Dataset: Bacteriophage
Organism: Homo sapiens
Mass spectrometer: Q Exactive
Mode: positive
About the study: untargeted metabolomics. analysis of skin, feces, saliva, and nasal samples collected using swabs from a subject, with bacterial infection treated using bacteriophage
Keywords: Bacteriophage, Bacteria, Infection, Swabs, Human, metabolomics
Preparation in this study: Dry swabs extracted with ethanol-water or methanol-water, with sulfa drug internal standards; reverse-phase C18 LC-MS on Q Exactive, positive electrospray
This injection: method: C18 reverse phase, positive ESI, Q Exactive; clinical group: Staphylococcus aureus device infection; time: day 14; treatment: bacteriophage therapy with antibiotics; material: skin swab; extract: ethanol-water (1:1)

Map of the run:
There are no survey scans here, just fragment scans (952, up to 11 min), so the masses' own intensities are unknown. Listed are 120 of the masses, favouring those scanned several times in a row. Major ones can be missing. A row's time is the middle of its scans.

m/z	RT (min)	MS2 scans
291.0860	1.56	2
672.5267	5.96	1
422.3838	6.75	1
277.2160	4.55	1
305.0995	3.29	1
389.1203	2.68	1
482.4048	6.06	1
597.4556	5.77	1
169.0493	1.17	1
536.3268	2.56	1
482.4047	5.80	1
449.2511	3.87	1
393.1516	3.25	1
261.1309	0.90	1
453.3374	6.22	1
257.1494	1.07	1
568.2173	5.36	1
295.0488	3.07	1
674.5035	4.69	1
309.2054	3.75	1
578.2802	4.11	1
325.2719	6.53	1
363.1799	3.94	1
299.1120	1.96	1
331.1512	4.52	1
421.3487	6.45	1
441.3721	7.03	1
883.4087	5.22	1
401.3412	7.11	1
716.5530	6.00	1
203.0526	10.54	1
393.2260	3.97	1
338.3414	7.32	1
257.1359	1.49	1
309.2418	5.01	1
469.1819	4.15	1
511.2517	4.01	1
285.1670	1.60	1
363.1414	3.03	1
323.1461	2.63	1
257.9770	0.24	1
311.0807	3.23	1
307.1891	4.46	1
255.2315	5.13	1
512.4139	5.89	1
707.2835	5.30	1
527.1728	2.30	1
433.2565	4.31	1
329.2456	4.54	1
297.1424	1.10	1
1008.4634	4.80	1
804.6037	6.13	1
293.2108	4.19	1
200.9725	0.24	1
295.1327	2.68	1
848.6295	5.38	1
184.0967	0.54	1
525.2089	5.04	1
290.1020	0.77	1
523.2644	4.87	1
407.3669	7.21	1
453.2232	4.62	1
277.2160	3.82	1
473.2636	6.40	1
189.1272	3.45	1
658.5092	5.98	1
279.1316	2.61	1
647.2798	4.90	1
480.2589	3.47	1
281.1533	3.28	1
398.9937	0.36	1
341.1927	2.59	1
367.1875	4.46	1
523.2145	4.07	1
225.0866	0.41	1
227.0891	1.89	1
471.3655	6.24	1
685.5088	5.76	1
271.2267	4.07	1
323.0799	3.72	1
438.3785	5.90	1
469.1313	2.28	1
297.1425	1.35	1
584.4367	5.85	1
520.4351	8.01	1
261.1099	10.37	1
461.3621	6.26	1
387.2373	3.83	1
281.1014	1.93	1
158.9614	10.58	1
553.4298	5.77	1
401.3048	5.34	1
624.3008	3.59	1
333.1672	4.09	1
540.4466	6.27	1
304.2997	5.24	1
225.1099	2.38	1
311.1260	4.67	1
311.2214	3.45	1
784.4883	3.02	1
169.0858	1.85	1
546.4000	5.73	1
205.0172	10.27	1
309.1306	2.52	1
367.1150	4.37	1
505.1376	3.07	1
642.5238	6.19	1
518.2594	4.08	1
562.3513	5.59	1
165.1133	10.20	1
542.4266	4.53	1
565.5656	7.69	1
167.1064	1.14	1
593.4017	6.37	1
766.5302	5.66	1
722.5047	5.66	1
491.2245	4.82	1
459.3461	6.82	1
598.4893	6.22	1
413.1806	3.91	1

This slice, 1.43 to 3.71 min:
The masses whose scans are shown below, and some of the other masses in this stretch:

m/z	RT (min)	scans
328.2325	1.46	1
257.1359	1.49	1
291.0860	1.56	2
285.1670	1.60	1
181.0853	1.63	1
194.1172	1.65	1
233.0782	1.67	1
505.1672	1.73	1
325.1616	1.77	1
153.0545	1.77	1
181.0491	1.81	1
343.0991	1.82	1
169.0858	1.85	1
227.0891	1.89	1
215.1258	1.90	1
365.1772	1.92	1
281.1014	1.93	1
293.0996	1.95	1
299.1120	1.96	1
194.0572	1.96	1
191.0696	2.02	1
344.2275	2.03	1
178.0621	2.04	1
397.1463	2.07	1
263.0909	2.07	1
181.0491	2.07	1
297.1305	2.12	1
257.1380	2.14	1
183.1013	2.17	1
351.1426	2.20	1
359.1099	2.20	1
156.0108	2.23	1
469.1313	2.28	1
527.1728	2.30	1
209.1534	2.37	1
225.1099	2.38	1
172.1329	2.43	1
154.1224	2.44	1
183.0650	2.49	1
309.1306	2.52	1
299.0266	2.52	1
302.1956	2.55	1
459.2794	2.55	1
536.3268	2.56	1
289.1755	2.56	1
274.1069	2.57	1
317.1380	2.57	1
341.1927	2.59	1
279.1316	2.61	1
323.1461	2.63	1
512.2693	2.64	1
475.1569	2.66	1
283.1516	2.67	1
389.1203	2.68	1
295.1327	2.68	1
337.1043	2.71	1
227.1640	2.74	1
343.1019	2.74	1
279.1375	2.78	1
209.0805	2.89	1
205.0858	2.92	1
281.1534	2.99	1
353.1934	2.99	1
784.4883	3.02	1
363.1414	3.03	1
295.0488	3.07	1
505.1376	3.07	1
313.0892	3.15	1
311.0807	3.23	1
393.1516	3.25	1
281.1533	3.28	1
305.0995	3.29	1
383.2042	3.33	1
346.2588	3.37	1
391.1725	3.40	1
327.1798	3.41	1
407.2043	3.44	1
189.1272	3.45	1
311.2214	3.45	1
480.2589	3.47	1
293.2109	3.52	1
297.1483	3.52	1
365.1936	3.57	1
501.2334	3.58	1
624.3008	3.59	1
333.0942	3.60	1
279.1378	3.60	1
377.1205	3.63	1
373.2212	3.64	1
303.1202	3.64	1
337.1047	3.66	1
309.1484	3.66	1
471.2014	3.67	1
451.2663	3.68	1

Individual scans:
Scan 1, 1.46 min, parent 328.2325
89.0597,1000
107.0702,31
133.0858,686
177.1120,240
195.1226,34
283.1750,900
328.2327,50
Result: Tentatively CCOCCOCCOCCOCCOCCOCCO (C14H30O7, [M+NH4]+). Confidence 0.63.
Ranked candidates for C14H30O7 [M+NH4]+: CCOCCOCCOCCOCCOCCOCCO 0.63; other 0.37
Peak assignments: 89.0597 C4H9O2+; 133.0858 C6H13O3+; 177.1120 C8H17O4+; 283.1750 C12H27O7+; 328.2327 precursor

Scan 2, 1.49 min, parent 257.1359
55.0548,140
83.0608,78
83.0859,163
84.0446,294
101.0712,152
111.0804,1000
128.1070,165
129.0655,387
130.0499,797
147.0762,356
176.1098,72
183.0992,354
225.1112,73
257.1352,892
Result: Composition C11H22NaO5+; not identified further. A better scan would help confirm this.

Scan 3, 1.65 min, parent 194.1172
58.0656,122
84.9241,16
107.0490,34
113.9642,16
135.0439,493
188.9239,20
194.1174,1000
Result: Likely formula C11H16NO2 ([M]+, ion C11H16NO2+). Confidence 0.87.
Ranked candidates for C11H16NO2 [M]+: (4-carboxyphenyl)methyl-trimethylazanium, C[N+](C)(C)Cc1ccc(C(=O)O)cc1 0.51; (3-carboxyphenyl)methyl-trimethylazanium, C[N+](C)(C)Cc1cccc(C(=O)O)c1 0.06; other 0.43
Peak assignments: 58.0656 C3H8N+; 107.0490 C7H7O+; 135.0439 C8H7O2+; 194.1174 precursor

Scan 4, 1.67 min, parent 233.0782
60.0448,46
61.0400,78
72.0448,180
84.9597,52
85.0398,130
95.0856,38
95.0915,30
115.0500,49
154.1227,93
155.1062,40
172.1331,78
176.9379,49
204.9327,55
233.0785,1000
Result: Reads as inorganic or metal-containing ion. A better scan would help confirm this. Confidence 0.78.

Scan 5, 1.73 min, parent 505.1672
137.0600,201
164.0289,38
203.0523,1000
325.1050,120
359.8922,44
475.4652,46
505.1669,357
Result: Tentatively Hovetrichoside A, COc1cc(C(CO)C(OC2OC(CO)C(O)C(O)C2O)c2ccc(O)c(OC)c2)ccc1O or a related isomer (C23H30O11, [M+Na]+). Confidence 0.60. Class: Stilbenes.
Peak assignments: 137.0600 C8H9O2+; 203.0523 C6H12NaO6+; 325.1050 C17H18NaO5+; 505.1669 precursor

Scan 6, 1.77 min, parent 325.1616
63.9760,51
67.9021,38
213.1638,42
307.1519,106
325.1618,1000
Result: Best ion formula, uncertain: C15H26NaO6+. A better scan would help confirm this.

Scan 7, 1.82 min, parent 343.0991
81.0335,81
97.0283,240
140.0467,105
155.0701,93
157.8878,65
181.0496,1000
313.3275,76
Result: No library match. Ranked ion formulas (unconfirmed): C19H19O4S+ 0.80; C13H20NaO9+ 0.12. If C19H19O4S+: fragments: 181.0496 C9H9O4+, 155.0701 C8H11O3+, 97.0283 C5H5O2+, 81.0335 C5H5O+.

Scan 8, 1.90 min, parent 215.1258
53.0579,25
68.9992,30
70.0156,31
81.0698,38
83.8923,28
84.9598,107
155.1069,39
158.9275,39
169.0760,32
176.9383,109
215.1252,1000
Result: Reads as inorganic or metal-containing ion. A better scan would help confirm this. Confidence 0.78.

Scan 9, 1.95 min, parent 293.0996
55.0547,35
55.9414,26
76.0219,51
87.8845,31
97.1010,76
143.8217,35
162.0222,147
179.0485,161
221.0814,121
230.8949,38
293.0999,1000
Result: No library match. No formula scored well. Small ions: 97.1010 C7H13+, 55.0547 C4H7+.

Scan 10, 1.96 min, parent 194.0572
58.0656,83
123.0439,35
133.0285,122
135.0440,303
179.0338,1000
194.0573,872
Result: Probably not a sample metabolite as such: calcium adduct ion, CaC4H14N2O4+. Confidence 0.63.

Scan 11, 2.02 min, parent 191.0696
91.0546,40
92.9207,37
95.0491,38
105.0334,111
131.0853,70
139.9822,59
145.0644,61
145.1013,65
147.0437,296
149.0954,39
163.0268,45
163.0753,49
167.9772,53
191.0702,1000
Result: Composition C11H11O3+; not identified further. A better scan would help confirm this. Confidence 0.92.
Peak assignments: 91.0546 C7H7+; 95.0491 C6H7O+; 105.0334 C7H5O+; 145.0644 C10H9O+; 147.0437 C9H7O2+; 163.0753 C10H11O2+; 191.0702 precursor

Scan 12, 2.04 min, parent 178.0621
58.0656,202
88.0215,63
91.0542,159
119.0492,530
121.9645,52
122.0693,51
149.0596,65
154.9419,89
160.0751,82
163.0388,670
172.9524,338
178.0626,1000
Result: Probably not a sample metabolite as such: calcium adduct ion, CaC4H14N2O3+. Confidence 0.57.

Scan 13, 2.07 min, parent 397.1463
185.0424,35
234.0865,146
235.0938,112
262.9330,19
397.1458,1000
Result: Tentatively Dihydrosyringin, COc1cc(CCCO)cc(OC)c1OC1OC(CO)C(O)C(O)C1O or a related isomer (C17H26O9, [M+Na]+). Confidence 0.53. Class: Organooxygen compounds.
Peak assignments: 185.0424 C6H10NaO5+; 234.0865 C11H15NaO4+•; 235.0938 C11H16NaO4+; 397.1458 precursor

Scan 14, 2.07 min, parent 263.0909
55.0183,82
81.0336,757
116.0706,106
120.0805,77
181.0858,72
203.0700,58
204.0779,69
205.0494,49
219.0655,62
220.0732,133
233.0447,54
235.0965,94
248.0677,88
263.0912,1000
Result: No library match. No formula scored well. Losses from the precursor: CO to 235.0965. Small ions: 120.0805 C8H10N+, 116.0706 C5H10NO2+, 81.0336 C5H5O+, 55.0183 C3H3O+.

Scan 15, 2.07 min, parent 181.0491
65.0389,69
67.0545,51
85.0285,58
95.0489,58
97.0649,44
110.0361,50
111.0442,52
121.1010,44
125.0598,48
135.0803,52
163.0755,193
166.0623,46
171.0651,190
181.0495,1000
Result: Composition C9H9O4+; not identified further. Confidence 1.00.
Peak assignments: 65.0389 C5H5+; 67.0545 C5H7+; 85.0285 C4H5O2+; 95.0489 C6H7O+; 97.0649 C6H9O+; 110.0361 C6H6O2+•; 111.0442 C6H7O2+; 125.0598 C7H9O2+; 181.0495 precursor

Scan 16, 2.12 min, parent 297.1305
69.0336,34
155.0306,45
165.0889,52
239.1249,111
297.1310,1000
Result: Best ion formula, uncertain: C13H22NaO6+. Confidence 0.81.
Peak assignments: 69.0336 C4H5O+; 155.0306 C5H8NaO4+; 165.0889 C8H14NaO2+; 239.1249 C11H20NaO4+; 297.1310 precursor

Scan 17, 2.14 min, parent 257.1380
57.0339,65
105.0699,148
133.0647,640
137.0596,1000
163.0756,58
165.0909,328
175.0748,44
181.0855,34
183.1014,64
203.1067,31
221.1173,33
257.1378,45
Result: Tentatively 2-[4-(3-Hydroxypropyl)-2-methoxyphenoxy]-1,3-propanediol, COc1cc(CCCO)ccc1OC(CO)CO (C13H20O5, [M+H]+). Confidence 0.65. Class: Phenol ethers.
Ranked candidates for C13H20O5 [M+H]+: 2-[4-(3-Hydroxypropyl)-2-methoxyphenoxy]-1,3-propanediol, COc1cc(CCCO)ccc1OC(CO)CO 0.65; other 0.35
Peak assignments: 57.0339 C3H5O+; 105.0699 C8H9+; 133.0647 C9H9O+; 137.0596 C8H9O2+; 163.0756 C10H11O2+; 165.0909 C10H13O2+; 175.0748 C11H11O2+; 183.1014 C10H15O3+; 257.1378 precursor

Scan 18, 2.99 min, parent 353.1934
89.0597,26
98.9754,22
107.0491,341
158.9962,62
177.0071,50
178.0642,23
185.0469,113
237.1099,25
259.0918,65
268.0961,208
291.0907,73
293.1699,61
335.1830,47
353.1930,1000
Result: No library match. No formula scored well. Losses from the precursor: H2O to 335.1830. Small ions: 107.0491 C7H7O+, 89.0597 C4H9O2+.

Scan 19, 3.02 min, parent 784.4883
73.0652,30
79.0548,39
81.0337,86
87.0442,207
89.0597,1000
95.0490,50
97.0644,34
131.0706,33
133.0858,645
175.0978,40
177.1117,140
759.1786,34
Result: [M+NH4]+ of C34H70O18, probably HO-PEG17-OH, OCCOCCOCCOCCOCCOCCOCCOCCOCCOCCOCCOCCOCCOCCOCCOCCOCCO. Confidence 0.86. Class: Organooxygen compounds.
Ranked candidates for C34H70O18 [M+NH4]+: HO-PEG17-OH, OCCOCCOCCOCCOCCOCCOCCOCCOCCOCCOCCOCCOCCOCCOCCOCCOCCO 0.86; other 0.14
Peak assignments: 81.0337 C5H5O+; 87.0442 C4H7O2+; 89.0597 C4H9O2+; 95.0490 C6H7O+; 133.0858 C6H13O3+; 177.1117 C8H17O4+

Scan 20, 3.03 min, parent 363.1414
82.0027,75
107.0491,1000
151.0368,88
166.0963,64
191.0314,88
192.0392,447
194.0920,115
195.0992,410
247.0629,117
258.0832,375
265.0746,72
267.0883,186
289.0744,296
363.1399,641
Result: Best ion formula, uncertain: C17H24NaO7+. A better scan would help confirm this. Confidence 0.81.
Peak assignments: 107.0491 C7H7O+; 151.0368 C6H8NaO3+; 191.0314 C8H8NaO4+; 192.0392 C8H9NaO4+•; 195.0992 C9H16NaO3+; 363.1399 precursor

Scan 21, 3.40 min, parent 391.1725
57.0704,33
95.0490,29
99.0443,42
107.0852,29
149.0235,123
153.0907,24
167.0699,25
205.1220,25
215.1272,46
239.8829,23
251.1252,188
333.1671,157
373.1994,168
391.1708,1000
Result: Best ion formula, uncertain: C19H28NaO7+. This ion alone may not settle the call. Confidence 0.72.
Peak assignments: 57.0704 C4H9+; 95.0490 C6H7O+; 99.0443 C5H7O2+; 107.0852 C8H11+; 149.0235 C8H5O3+; 153.0907 C9H13O2+; 167.0699 C9H11O3+; 205.1220 C13H17O2+; 215.1272 C11H19O4+; 251.1252 C12H20NaO4+; 333.1671 C17H26NaO5+; 391.1708 precursor

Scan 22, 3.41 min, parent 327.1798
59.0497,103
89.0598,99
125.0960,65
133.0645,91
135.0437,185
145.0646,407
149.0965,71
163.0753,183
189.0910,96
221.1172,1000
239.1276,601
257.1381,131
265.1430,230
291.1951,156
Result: Likely formula C17H26O6 ([M+H]+, ion C17H27O6+). Confidence 0.79.
Peak assignments: 59.0497 C3H7O+; 89.0598 C4H9O2+; 125.0960 C8H13O+; 133.0645 C9H9O+; 135.0437 C8H7O2+; 145.0646 C10H9O+; 149.0965 C10H13O+; 163.0753 C10H11O2+; 221.1172 C13H17O3+; 239.1276 C13H19O4+; 257.1381 C13H21O5+; 265.1430 C15H21O4+

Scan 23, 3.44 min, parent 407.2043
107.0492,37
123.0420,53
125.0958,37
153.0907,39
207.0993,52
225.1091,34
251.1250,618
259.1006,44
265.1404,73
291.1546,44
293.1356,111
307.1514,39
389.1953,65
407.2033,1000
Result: Best ion formula, uncertain: C20H32NaO7+. Confidence 0.71.
Peak assignments: 107.0492 C7H7O+; 123.0420 C5H8NaO2+; 125.0958 C8H13O+; 153.0907 C9H13O2+; 207.0993 C10H16NaO3+; 225.1091 C10H18NaO4+; 251.1250 C12H20NaO4+; 265.1404 C13H22NaO4+; 293.1356 C14H22NaO5+; 307.1514 C15H24NaO5+; 407.2033 precursor

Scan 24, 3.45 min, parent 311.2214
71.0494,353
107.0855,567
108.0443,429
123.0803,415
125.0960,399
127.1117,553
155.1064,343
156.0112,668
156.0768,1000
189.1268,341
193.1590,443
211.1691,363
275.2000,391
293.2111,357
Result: Composition C18H31O4+; not identified further. Confidence 0.99.
Peak assignments: 71.0494 C4H7O+; 107.0855 C8H11+; 123.0803 C8H11O+; 125.0960 C8H13O+; 127.1117 C8H15O+; 155.1064 C9H15O2+; 193.1590 C13H21O+; 211.1691 C13H23O2+; 275.2000 C18H27O2+; 293.2111 C18H29O3+

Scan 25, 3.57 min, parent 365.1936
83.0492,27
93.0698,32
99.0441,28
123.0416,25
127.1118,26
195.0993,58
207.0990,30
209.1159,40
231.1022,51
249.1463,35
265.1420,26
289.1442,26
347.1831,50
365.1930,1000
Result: Best ion formula, uncertain: C18H30NaO6+. Confidence 0.65.
Peak assignments: 83.0492 C5H7O+; 93.0698 C7H9+; 99.0441 C5H7O2+; 123.0416 C5H8NaO2+; 127.1118 C8H15O+; 195.0993 C9H16NaO3+; 207.0990 C10H16NaO3+; 249.1463 C13H22NaO3+; 347.1831 C18H28NaO5+; 365.1930 precursor

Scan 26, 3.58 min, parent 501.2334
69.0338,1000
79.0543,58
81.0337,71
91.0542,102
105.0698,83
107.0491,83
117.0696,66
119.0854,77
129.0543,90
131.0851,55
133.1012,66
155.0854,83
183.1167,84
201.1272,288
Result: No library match. Ranked ion formulas (unconfirmed): C24H37O11+ 0.64; C25H41O6S2+ 0.10; C25H33N4O7+ 0.09. The first would be C24H36O11 as [M+H]+. If C24H37O11+: peaks explained: 201.1272 C14H17O+, 183.1167 C14H15+, 155.0854 C12H11+, 133.1012 C10H13+, 131.0851 C10H11+, 129.0543 C6H9O3+, 119.0854 C9H11+, 117.0696 C9H9+, 107.0491 C7H7O+, 105.0698 C8H9+, 91.0542 C7H7+, 81.0337 C5H5O+, 79.0543 C6H7+, 69.0338 C4H5O+.

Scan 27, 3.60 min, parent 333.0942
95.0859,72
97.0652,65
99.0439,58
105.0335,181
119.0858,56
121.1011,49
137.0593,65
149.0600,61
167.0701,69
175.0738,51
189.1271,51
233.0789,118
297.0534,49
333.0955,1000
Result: Best ion formula, uncertain: C15H18NaO7+. Confidence 0.58.
Peak assignments: 95.0859 C7H11+; 97.0652 C6H9O+; 99.0439 C5H7O2+; 105.0335 C7H5O+; 119.0858 C9H11+; 121.1011 C9H13+; 137.0593 C8H9O2+; 149.0600 C9H9O2+; 167.0701 C9H11O3+; 175.0738 C9H12NaO2+; 233.0789 C11H14NaO4+; 333.0955 precursor

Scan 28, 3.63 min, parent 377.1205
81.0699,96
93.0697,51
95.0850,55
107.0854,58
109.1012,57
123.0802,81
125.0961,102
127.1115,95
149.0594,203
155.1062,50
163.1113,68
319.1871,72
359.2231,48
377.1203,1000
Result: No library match. No formula scored well. Small ions: 163.1113 C11H15O+, 155.1062 C9H15O2+, 127.1115 C8H15O+, 125.0961 C8H13O+, 123.0802 C8H11O+, 109.1012 C8H13+, 107.0854 C8H11+, 95.0850 C7H11+, 93.0697 C7H9+, 81.0699 C6H9+.

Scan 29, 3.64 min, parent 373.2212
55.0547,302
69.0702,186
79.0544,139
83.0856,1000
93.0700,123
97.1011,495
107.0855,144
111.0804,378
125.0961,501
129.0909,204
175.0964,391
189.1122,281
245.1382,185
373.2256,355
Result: Best ion formula, uncertain: C19H33O7+. Confidence 0.88.
Peak assignments: 55.0547 C4H7+; 69.0702 C5H9+; 79.0544 C6H7+; 83.0856 C6H11+; 93.0700 C7H9+; 97.1011 C7H13+; 107.0855 C8H11+; 111.0804 C7H11O+; 125.0961 C8H13O+; 129.0909 C7H13O2+; 175.0964 C8H15O4+; 189.1122 C9H17O4+; 245.1382 C12H21O5+; 373.2256 precursor

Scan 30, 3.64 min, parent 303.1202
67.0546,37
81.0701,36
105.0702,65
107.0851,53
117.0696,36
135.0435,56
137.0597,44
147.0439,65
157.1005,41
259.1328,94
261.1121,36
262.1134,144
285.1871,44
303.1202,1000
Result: Best ion formula, uncertain: C15H20NaO5+. Confidence 0.71.
Peak assignments: 67.0546 C5H7+; 81.0701 C6H9+; 105.0702 C8H9+; 107.0851 C8H11+; 117.0696 C9H9+; 135.0435 C8H7O2+; 137.0597 C8H9O2+; 147.0439 C9H7O2+; 157.1005 C12H13+; 261.1121 C15H17O4+; 303.1202 precursor

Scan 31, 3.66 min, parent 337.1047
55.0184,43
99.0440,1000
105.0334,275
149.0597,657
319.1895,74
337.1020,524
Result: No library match. Ranked ion formulas (unconfirmed): C13H22O8P+ 0.45; C18H18NaO5+ 0.09. Small ions: 99.0440 C5H7O2+.

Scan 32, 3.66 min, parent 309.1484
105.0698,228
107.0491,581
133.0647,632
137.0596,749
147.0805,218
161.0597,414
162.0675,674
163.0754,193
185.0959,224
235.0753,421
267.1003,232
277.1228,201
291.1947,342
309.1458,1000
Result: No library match. Ranked ion formulas (unconfirmed): C20H21O3+ 0.88. If C20H21O3+: fragment formulas: 277.1228 C19H17O2+, 235.0753 C16H11O2+, 185.0959 C13H13O+, 163.0754 C10H11O2+, 161.0597 C10H9O2+, 147.0805 C10H11O+, 137.0596 C8H9O2+, 133.0647 C9H9O+, 107.0491 C7H7O+, 105.0698 C8H9+. Losses from the precursor: CH4O to 277.1228.

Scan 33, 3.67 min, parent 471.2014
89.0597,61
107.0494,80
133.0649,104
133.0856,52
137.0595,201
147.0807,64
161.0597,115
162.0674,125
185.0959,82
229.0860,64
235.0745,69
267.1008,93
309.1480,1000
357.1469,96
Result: Best ion formula, uncertain: C26H31O8+. Confidence 0.75.
Peak assignments: 89.0597 C4H9O2+; 107.0494 C7H7O+; 133.0649 C9H9O+; 133.0856 C6H13O3+; 137.0595 C8H9O2+; 147.0807 C10H11O+; 161.0597 C10H9O2+; 162.0674 C10H10O2+•; 185.0959 C13H13O+; 229.0860 C14H13O3+; 235.0745 C16H11O2+; 267.1008 C17H15O3+; 309.1480 C20H21O3+

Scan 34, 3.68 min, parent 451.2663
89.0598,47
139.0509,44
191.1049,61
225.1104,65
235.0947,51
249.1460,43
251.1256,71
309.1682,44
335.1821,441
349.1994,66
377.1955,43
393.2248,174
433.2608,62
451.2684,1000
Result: Best ion formula, uncertain: C23H40NaO7+. A better scan would help confirm this. Confidence 0.78.
Peak assignments: 89.0598 C4H9O2+; 191.1049 C10H16NaO2+; 225.1104 C10H18NaO4+; 235.0947 C11H16NaO4+; 249.1460 C13H22NaO3+; 251.1256 C12H20NaO4+; 335.1821 C17H28NaO5+; 349.1994 C18H30NaO5+; 393.2248 C20H34NaO6+; 451.2684 precursor

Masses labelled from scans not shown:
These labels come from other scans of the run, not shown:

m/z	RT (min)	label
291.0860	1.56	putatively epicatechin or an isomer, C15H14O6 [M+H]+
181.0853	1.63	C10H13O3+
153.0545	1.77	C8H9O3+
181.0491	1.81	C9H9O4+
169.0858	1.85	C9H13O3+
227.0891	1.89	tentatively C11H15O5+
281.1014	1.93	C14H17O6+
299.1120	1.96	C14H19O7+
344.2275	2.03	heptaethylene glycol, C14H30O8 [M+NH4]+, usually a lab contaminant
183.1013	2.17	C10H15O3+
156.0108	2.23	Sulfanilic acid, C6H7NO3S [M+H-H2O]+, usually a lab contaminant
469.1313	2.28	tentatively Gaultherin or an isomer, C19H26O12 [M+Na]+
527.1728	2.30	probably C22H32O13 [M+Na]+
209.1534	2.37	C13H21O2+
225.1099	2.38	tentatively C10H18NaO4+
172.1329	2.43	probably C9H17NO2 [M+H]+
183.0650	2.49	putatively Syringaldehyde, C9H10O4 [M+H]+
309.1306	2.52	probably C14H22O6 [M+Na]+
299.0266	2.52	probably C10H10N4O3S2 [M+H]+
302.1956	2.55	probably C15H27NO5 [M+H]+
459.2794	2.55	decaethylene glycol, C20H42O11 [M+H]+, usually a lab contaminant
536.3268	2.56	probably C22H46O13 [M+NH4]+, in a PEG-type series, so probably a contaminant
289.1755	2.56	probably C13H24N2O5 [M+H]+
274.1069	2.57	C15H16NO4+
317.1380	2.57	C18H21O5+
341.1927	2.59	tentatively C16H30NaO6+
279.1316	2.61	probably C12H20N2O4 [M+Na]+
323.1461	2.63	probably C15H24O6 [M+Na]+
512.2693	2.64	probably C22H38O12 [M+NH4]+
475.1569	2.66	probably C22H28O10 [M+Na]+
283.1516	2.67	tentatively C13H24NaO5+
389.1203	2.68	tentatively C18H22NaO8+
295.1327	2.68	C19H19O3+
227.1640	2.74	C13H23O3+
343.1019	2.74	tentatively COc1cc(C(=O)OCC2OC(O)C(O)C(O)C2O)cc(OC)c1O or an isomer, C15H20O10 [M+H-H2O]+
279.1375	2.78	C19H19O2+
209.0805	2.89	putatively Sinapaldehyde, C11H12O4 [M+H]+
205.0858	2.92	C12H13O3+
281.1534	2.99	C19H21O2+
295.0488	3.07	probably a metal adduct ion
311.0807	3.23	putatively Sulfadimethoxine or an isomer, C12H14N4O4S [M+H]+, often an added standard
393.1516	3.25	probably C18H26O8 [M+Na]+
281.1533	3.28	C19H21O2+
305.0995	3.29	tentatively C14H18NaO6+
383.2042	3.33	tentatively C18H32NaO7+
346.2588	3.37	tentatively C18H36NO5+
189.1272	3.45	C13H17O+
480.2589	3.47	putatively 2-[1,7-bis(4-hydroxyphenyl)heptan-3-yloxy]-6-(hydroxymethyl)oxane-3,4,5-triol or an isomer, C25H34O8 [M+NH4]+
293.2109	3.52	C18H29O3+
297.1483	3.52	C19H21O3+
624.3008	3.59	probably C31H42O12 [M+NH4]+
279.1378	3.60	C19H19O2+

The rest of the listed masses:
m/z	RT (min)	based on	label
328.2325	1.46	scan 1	tentatively CCOCCOCCOCCOCCOCCOCCO, C14H30O7 [M+NH4]+, usually a lab contaminant
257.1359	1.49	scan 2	probably C11H22NaO5+
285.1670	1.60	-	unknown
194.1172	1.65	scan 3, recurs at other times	probably C11H16NO2 [M]+ (perhaps background, or a peak's tail)
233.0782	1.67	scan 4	probably an inorganic or metal-containing ion
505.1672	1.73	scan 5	tentatively Hovetrichoside A or an isomer, C23H30O11 [M+Na]+
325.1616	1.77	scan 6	tentatively C15H26NaO6+
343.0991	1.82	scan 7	unknown
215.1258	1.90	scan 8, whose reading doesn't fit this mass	unknown
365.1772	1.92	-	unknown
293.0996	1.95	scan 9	unknown
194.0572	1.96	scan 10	probably a calcium adduct ion
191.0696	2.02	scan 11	probably C11H11O3+
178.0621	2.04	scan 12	probably a calcium adduct ion
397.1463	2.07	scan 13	tentatively Dihydrosyringin or an isomer, C17H26O9 [M+Na]+
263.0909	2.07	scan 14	unknown
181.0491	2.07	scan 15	C9H9O4+
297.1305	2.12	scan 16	tentatively C13H22NaO6+
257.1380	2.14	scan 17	tentatively 2-[4-(3-Hydroxypropyl)-2-methoxyphenoxy]-1,3-propanediol, C13H20O5 [M+H]+
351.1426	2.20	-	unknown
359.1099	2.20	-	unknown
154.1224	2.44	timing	probably [M+H-H2O]+ of the molecule that gives 172.1329 (C9H17NO2)
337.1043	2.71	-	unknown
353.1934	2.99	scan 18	unknown
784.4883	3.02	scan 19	likely HO-PEG17-OH, C34H70O18 [M+NH4]+, usually a lab contaminant
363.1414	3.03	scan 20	tentatively C17H24NaO7+
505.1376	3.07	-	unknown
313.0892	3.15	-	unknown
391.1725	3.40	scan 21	tentatively C19H28NaO7+
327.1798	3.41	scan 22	probably C17H26O6 [M+H]+
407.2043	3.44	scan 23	tentatively C20H32NaO7+
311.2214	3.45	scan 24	C18H31O4+
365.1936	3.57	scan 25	tentatively C18H30NaO6+
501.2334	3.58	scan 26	unknown
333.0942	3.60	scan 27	tentatively C15H18NaO7+
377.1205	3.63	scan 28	unknown
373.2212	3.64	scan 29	tentatively C19H33O7+
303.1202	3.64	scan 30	tentatively C15H20NaO5+
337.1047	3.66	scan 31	unknown
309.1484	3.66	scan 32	unknown
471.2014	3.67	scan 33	tentatively C26H31O8+
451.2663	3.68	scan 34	tentatively C23H40NaO7+

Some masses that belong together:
- At 2.43 min, 2 masses probably come from one molecule, C9H17NO2: 172.1329 [M+H]+ and 154.1224 [M+H-H2O]+.